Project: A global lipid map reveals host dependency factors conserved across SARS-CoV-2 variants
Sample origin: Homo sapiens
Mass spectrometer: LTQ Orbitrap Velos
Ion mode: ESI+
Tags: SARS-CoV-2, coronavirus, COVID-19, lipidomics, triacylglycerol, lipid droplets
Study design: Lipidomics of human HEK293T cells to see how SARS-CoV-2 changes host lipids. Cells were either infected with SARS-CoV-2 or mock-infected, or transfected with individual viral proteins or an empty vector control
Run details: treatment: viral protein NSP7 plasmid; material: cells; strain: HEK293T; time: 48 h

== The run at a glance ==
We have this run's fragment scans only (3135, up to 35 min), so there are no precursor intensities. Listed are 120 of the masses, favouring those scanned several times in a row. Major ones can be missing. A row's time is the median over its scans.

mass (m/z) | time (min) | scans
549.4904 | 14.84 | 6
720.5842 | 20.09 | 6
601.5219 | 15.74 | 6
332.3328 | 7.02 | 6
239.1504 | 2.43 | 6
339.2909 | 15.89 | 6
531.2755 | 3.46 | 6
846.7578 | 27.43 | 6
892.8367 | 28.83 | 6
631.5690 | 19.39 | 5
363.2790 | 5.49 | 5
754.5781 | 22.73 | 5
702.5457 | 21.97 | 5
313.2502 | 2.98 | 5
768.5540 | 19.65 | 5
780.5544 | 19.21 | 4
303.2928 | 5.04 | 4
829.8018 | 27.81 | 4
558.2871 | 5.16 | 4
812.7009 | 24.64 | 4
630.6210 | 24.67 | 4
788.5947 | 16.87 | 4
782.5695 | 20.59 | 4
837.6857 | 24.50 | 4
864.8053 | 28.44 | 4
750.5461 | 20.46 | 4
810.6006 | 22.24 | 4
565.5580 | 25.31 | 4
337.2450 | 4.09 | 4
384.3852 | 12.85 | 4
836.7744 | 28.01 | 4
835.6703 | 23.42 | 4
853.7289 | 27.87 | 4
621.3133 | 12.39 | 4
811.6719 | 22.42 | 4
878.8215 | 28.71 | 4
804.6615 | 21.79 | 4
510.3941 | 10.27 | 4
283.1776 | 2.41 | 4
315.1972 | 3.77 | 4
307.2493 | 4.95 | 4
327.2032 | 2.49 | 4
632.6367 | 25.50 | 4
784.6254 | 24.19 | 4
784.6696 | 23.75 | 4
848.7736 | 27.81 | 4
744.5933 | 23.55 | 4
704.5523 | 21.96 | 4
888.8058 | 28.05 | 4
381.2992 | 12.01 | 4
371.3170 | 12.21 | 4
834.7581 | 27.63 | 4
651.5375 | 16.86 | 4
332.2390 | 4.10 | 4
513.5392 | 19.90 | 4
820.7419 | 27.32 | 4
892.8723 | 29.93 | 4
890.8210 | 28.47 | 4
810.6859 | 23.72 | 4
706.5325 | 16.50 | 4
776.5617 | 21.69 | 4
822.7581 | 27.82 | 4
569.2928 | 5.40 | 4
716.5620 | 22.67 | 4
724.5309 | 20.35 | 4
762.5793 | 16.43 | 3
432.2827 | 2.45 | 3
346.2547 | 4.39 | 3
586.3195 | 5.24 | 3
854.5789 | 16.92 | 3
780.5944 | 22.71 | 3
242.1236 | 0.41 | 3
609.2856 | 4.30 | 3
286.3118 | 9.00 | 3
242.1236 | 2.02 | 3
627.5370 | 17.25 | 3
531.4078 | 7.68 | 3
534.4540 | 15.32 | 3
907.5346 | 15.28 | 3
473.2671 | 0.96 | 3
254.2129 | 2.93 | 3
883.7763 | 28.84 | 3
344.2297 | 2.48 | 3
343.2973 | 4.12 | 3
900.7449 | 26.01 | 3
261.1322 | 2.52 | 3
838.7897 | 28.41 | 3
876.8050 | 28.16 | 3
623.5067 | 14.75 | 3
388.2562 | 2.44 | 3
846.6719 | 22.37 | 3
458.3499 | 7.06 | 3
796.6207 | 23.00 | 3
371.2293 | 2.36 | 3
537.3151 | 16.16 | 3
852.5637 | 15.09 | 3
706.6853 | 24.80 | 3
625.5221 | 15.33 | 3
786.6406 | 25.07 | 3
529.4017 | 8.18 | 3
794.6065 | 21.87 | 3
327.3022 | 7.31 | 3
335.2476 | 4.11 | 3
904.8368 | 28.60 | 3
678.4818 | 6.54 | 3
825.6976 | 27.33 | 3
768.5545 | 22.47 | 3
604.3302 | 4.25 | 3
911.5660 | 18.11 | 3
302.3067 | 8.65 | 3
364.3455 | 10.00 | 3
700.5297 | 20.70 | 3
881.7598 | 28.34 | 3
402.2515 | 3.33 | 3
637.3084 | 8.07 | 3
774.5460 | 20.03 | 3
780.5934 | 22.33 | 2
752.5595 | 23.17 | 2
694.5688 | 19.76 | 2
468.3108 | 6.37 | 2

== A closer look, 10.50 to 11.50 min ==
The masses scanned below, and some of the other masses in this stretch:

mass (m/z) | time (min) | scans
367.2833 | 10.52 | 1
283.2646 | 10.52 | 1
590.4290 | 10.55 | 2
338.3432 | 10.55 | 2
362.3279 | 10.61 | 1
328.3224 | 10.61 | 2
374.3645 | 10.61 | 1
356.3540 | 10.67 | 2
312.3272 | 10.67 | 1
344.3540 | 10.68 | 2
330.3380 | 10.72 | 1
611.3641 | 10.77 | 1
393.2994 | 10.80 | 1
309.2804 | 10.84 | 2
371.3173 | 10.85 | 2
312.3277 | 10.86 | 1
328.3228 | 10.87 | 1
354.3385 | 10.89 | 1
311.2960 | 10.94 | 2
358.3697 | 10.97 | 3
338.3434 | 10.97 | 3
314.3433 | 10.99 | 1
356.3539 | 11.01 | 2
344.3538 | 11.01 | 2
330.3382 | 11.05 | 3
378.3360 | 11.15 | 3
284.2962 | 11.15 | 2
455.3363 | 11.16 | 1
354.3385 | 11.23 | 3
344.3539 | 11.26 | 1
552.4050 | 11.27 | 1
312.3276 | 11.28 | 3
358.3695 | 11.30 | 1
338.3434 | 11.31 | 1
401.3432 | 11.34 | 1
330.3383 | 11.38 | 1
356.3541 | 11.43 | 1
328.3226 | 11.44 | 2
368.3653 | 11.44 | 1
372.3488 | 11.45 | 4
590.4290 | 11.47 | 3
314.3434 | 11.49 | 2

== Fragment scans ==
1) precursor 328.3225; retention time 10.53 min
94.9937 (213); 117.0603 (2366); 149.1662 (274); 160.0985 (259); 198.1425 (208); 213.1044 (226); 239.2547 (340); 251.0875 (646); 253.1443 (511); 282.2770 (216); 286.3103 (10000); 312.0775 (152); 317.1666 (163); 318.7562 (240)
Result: Ion formula C20H42NO2+; adduct and structure open.

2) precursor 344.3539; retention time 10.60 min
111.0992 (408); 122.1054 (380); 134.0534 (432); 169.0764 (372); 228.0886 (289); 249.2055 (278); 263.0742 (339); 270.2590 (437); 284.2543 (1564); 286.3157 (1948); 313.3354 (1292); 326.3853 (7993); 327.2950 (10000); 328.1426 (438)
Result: Tentative composition C21H46NO2+. A better scan would help confirm this. Much of the strong signal is not assigned to this ion.

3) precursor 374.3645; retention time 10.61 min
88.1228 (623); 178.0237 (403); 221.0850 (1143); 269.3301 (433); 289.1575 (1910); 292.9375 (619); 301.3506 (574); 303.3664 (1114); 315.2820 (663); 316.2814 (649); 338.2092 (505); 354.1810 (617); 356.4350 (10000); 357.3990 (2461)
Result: Tentative composition C22H48NO3+. Another ion of the same compound would help confirm this. Much of the strong signal is not assigned to this ion.

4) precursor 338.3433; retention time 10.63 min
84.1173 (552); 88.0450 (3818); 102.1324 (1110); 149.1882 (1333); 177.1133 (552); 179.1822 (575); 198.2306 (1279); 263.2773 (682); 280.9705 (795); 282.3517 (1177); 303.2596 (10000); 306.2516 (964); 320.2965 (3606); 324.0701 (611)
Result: Tentative composition C22H44NO+. A better scan would help confirm this. Much of the strong signal is not assigned to this ion.

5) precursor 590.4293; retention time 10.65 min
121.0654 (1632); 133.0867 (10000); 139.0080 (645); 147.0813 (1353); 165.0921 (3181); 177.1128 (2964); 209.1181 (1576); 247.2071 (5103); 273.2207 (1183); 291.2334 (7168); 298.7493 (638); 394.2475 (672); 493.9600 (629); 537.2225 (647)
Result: [M+NH4]+ of C31H56O9; a weak lead is CCCCCCCCCc1ccc(OCCOCCOCCOCCOCCOCCOCCOCCO)cc1 or something close to it.
Fragment ions:
- 291.2334 = C19H31O2+
- 247.2071 = C17H27O+
- 209.1181 = C12H17O3+
- 165.0921 = C10H13O2+
- 147.0813 = C10H11O+
- 121.0654 = C8H9O+
Chance of each structure for C31H56O9 [M+NH4]+:
- CCCCCCCCCc1ccc(OCCOCCOCCOCCOCCOCCOCCOCCO)cc1 (34%)
- CCC(C)CCC(CC)c1ccc(OCCOCCOCCOCCOCCOCCOCCOCCO)cc1 (4%)
- CCCCCCC(C)(C)c1ccc(OCCOCCOCCOCCOCCOCCOCCOCCO)cc1 (4%)
- CCCCC(CCCC)c1ccc(OCCOCCOCCOCCOCCOCCOCCOCCO)cc1 (3%)
- none of these (55%)

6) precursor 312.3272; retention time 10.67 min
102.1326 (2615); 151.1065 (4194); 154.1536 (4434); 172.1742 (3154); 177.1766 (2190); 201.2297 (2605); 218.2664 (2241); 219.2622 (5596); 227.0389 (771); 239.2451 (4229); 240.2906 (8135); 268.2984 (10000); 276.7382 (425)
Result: Tentative composition C20H42NO+. A better scan would help confirm this. Much of the strong signal is not assigned to this ion.

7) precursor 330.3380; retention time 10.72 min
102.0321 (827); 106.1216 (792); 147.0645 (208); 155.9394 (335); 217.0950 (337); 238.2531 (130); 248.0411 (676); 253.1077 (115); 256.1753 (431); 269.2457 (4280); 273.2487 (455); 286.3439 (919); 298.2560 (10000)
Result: Tentative composition C20H44NO2+. Much of the strong signal is not assigned to this ion.

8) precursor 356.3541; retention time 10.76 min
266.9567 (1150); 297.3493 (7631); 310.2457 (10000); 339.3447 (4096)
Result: Ion formula C22H46NO2+; adduct and structure open.

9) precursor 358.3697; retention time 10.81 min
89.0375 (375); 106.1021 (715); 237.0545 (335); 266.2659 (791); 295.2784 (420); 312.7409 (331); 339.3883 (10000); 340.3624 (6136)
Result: Ion formula C22H48NO2+; adduct and structure open.

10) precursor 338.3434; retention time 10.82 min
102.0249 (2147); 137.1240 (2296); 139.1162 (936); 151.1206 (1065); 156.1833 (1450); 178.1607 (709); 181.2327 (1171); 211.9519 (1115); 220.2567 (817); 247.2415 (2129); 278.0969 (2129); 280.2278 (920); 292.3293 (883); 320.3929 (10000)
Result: Tentative composition C22H44NO+. A better scan would help confirm this. Much of the strong signal is not assigned to this ion.

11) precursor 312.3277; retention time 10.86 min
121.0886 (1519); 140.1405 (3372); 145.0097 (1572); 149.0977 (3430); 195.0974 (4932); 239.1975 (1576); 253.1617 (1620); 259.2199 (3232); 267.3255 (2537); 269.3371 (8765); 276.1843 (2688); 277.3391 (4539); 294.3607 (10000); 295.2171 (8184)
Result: Tentative composition C20H42NO+. A better scan would help confirm this. Much of the strong signal is not assigned to this ion.

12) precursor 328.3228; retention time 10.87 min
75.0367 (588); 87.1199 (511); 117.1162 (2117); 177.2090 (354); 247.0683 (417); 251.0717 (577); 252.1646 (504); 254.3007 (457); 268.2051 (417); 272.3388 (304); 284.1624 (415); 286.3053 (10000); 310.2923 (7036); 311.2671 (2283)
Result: Tentative composition C20H42NO2+. Much of the strong signal is not assigned to this ion.

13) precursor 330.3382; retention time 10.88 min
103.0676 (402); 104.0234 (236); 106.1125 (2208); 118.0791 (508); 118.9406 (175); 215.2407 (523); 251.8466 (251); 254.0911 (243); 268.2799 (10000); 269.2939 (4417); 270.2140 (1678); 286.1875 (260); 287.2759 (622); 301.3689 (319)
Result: Ion formula C20H44NO2+; adduct and structure open. A better scan would help confirm this. Much of the strong signal is not assigned to this ion.

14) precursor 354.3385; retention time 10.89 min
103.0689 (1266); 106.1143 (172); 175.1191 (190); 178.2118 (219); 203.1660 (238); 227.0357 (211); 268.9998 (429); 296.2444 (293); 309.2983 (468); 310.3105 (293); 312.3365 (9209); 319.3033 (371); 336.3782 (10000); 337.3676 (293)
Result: Tentative composition C22H44NO2+. A better scan would help confirm this. Much of the strong signal is not assigned to this ion.

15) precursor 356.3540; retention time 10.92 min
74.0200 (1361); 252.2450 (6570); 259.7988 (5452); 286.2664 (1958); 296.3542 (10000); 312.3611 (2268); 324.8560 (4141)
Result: Ion formula C22H46NO2+; adduct and structure open.

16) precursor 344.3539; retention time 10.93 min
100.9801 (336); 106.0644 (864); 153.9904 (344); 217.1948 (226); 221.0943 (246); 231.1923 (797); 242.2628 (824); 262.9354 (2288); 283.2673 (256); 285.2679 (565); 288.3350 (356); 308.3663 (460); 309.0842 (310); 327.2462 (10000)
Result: Tentative composition C21H46NO2+. Much of the strong signal is not assigned to this ion.

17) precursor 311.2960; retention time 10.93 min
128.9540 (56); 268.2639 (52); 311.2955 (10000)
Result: Tentative composition C20H39O2+. Another ion of the same compound would help confirm this.

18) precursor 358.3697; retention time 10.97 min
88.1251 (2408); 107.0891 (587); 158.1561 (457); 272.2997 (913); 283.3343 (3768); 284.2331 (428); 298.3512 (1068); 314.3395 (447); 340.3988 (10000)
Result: Tentative composition C22H48NO2+.

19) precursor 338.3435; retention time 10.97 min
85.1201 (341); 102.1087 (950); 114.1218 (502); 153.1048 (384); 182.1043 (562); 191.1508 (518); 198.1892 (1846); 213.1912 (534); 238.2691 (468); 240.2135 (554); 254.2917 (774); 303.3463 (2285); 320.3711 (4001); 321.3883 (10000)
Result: Tentative composition C22H44NO+. A better scan would help confirm this. Much of the strong signal is not assigned to this ion.

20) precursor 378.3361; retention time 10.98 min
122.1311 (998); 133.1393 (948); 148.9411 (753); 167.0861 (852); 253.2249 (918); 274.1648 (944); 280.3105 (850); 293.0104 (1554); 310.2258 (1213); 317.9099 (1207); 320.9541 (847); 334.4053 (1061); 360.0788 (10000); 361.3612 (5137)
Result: Tentative composition C22H45NNaO2+. Another ion of the same compound would help confirm this. Much of the strong signal is not assigned to this ion.

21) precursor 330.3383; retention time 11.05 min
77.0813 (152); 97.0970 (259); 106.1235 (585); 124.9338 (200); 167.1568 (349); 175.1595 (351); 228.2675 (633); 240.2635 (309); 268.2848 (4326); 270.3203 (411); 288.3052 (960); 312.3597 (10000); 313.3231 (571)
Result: Tentative composition C20H44NO2+. Much of the strong signal is not assigned to this ion.

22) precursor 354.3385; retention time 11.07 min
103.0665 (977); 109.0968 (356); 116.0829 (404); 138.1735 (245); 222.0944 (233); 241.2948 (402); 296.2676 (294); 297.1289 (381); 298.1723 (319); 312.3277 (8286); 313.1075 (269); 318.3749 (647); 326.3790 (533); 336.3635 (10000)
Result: Tentative composition C22H44NO2+. Much of the strong signal is not assigned to this ion.

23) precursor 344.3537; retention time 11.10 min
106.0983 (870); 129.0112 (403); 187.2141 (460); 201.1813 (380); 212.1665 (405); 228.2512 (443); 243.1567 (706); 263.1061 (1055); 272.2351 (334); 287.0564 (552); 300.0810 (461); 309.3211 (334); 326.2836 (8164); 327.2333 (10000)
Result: Tentative composition C21H46NO2+. Much of the strong signal is not assigned to this ion.

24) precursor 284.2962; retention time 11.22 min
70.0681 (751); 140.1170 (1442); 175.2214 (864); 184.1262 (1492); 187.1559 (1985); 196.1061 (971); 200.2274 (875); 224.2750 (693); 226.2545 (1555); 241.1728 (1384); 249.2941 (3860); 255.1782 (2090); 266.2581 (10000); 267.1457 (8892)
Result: Tentative composition C18H38NO+. Much of the strong signal is not assigned to this ion.

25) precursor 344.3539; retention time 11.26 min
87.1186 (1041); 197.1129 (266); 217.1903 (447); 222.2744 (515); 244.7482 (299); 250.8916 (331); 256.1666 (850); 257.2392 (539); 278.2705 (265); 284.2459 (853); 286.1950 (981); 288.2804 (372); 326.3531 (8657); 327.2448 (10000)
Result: Tentative composition C21H46NO2+. A better scan would help confirm this. Much of the strong signal is not assigned to this ion.

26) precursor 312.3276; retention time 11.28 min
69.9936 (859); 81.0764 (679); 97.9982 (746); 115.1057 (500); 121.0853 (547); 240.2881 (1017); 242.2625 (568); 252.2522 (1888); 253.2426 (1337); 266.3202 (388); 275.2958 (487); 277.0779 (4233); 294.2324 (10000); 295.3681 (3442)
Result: Tentative composition C20H42NO+. A better scan would help confirm this. Much of the strong signal is not assigned to this ion.

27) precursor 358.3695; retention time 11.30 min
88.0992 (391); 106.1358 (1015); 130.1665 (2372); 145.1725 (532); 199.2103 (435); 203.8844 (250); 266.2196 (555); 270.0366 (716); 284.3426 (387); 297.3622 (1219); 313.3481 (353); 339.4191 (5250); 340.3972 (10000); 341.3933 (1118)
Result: Tentative composition C22H48NO2+.

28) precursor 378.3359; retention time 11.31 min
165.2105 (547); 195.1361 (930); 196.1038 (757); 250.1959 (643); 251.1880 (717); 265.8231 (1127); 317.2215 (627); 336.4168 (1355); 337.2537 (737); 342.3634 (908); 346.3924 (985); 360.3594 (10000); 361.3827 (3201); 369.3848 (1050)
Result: Ion formula C22H45NNaO2+; adduct and structure open. Another ion of the same compound would help confirm this. Much of the strong signal is not assigned to this ion.

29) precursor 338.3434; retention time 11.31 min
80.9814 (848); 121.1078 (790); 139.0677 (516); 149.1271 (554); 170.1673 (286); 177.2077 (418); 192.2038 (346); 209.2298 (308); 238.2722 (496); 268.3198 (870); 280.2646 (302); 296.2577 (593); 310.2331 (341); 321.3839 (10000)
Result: Tentative composition C22H44NO+. A better scan would help confirm this. Much of the strong signal is not assigned to this ion.

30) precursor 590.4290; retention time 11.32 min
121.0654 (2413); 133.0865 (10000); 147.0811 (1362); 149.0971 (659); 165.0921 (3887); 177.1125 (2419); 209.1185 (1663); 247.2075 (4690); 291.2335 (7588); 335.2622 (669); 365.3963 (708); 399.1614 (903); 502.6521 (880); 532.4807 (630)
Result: [M+NH4]+ of C31H56O9; a weak lead is CCCCCCCCCc1ccc(OCCOCCOCCOCCOCCOCCOCCOCCO)cc1 or something close to it.
Fragment ions:
- 291.2335 = C19H31O2+
- 247.2075 = C17H27O+
- 209.1185 = C12H17O3+
- 165.0921 = C10H13O2+
- 149.0971 = C10H13O+
- 147.0811 = C10H11O+
- 121.0654 = C8H9O+
Chance of each structure for C31H56O9 [M+NH4]+:
- CCCCCCCCCc1ccc(OCCOCCOCCOCCOCCOCCOCCOCCO)cc1 (34%)
- CCC(C)CCC(CC)c1ccc(OCCOCCOCCOCCOCCOCCOCCOCCO)cc1 (4%)
- CCCCCCC(C)(C)c1ccc(OCCOCCOCCOCCOCCOCCOCCOCCO)cc1 (4%)
- CCCCC(CCCC)c1ccc(OCCOCCOCCOCCOCCOCCOCCOCCO)cc1 (3%)
- none of these (55%)

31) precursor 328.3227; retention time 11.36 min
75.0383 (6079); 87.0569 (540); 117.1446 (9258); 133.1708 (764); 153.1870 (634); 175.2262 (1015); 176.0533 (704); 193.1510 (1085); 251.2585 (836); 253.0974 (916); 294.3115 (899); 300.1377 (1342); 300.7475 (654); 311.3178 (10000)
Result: Tentative composition C20H42NO2+. Much of the strong signal is not assigned to this ion.

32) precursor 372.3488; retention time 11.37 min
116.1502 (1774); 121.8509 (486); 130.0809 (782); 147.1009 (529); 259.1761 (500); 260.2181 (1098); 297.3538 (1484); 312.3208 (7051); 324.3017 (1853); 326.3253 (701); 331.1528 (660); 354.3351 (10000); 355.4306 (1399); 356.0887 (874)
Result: Tentative composition C22H46NO3+.

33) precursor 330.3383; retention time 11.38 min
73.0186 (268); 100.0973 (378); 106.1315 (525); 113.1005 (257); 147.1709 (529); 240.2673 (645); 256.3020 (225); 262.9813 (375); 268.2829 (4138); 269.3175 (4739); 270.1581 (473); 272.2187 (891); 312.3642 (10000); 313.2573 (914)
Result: Tentative composition C20H44NO2+. Much of the strong signal is not assigned to this ion.

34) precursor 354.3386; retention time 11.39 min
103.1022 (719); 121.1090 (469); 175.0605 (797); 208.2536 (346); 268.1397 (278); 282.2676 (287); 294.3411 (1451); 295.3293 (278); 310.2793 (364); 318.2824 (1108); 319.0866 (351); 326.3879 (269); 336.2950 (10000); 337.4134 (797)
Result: Tentative composition C22H44NO2+. A better scan would help confirm this. Much of the strong signal is not assigned to this ion.

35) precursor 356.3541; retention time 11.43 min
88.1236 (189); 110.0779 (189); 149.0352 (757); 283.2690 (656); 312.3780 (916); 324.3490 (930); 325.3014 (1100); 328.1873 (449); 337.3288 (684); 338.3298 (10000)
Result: Tentative composition C22H46NO2+. Much of the strong signal is not assigned to this ion.

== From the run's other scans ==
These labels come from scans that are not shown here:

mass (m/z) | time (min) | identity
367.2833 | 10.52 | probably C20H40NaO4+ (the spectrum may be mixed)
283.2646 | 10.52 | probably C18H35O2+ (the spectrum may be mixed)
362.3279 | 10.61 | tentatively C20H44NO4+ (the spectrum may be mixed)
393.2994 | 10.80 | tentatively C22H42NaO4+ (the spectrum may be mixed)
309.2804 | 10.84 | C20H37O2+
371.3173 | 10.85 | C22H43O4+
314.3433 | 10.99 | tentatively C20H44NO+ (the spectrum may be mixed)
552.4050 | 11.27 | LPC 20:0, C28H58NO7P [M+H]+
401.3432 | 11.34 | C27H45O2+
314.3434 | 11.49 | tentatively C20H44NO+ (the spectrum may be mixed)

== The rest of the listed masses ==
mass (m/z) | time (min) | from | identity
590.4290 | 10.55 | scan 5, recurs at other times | tentatively CCCCCCCCCc1ccc(OCCOCCOCCOCCOCCOCCOCCOCCO)cc1 or an isomer, C31H56O9 [M+NH4]+, usually a lab contaminant (perhaps background, or a peak's tail)
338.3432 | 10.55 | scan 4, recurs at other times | tentatively C22H44NO+ (the spectrum may be mixed) (perhaps background, or a peak's tail)
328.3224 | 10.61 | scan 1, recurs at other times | probably C20H42NO2+ (perhaps background, or a peak's tail)
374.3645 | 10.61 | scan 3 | tentatively C22H48NO3+ (the spectrum may be mixed)
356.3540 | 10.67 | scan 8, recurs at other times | probably C22H46NO2+ (perhaps background, or a peak's tail)
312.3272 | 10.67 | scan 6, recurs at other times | tentatively C20H42NO+ (the spectrum may be mixed) (perhaps background, or a peak's tail)
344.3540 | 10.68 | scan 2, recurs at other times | tentatively C21H46NO2+ (the spectrum may be mixed) (perhaps background, or a peak's tail)
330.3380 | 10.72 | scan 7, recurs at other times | tentatively C20H44NO2+ (the spectrum may be mixed) (perhaps background, or a peak's tail)
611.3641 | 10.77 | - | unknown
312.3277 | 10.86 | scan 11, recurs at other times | tentatively C20H42NO+ (the spectrum may be mixed) (perhaps background, or a peak's tail)
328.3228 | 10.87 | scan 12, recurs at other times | tentatively C20H42NO2+ (the spectrum may be mixed) (perhaps background, or a peak's tail)
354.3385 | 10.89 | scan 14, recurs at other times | tentatively C22H44NO2+ (the spectrum may be mixed) (perhaps background, or a peak's tail)
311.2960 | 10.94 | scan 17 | tentatively C20H39O2+
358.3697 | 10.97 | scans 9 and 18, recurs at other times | probably C22H48NO2+ (perhaps background, or a peak's tail)
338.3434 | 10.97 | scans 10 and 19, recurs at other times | tentatively C22H44NO+ (the spectrum may be mixed) (perhaps background, or a peak's tail)
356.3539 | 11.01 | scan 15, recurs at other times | probably C22H46NO2+ (perhaps background, or a peak's tail)
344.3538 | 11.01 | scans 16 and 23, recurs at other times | tentatively C21H46NO2+ (the spectrum may be mixed) (perhaps background, or a peak's tail)
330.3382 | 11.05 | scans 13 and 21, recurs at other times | probably C20H44NO2+ (the spectrum may be mixed) (perhaps background, or a peak's tail)
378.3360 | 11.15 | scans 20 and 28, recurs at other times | tentatively C22H45NNaO2+ (the spectrum may be mixed) (perhaps background, or a peak's tail)
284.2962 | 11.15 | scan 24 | tentatively C18H38NO+ (the spectrum may be mixed)
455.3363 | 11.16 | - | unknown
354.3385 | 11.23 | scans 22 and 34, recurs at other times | tentatively C22H44NO2+ (the spectrum may be mixed) (perhaps background, or a peak's tail)
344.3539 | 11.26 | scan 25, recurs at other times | tentatively C21H46NO2+ (the spectrum may be mixed) (perhaps background, or a peak's tail)
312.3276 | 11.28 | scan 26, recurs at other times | tentatively C20H42NO+ (the spectrum may be mixed) (perhaps background, or a peak's tail)
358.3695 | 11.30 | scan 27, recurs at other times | tentatively C22H48NO2+ (perhaps background, or a peak's tail)
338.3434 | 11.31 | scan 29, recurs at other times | tentatively C22H44NO+ (the spectrum may be mixed) (perhaps background, or a peak's tail)
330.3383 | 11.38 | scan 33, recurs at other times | tentatively C20H44NO2+ (the spectrum may be mixed) (perhaps background, or a peak's tail)
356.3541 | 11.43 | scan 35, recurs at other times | tentatively C22H46NO2+ (the spectrum may be mixed) (perhaps background, or a peak's tail)
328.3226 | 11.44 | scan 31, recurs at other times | tentatively C20H42NO2+ (the spectrum may be mixed) (perhaps background, or a peak's tail)
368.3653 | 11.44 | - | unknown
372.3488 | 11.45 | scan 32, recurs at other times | tentatively C22H46NO3+ (perhaps background, or a peak's tail)
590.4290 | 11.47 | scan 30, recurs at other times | tentatively CCCCCCCCCc1ccc(OCCOCCOCCOCCOCCOCCOCCOCCO)cc1 or an isomer, C31H56O9 [M+NH4]+, usually a lab contaminant (perhaps background, or a peak's tail)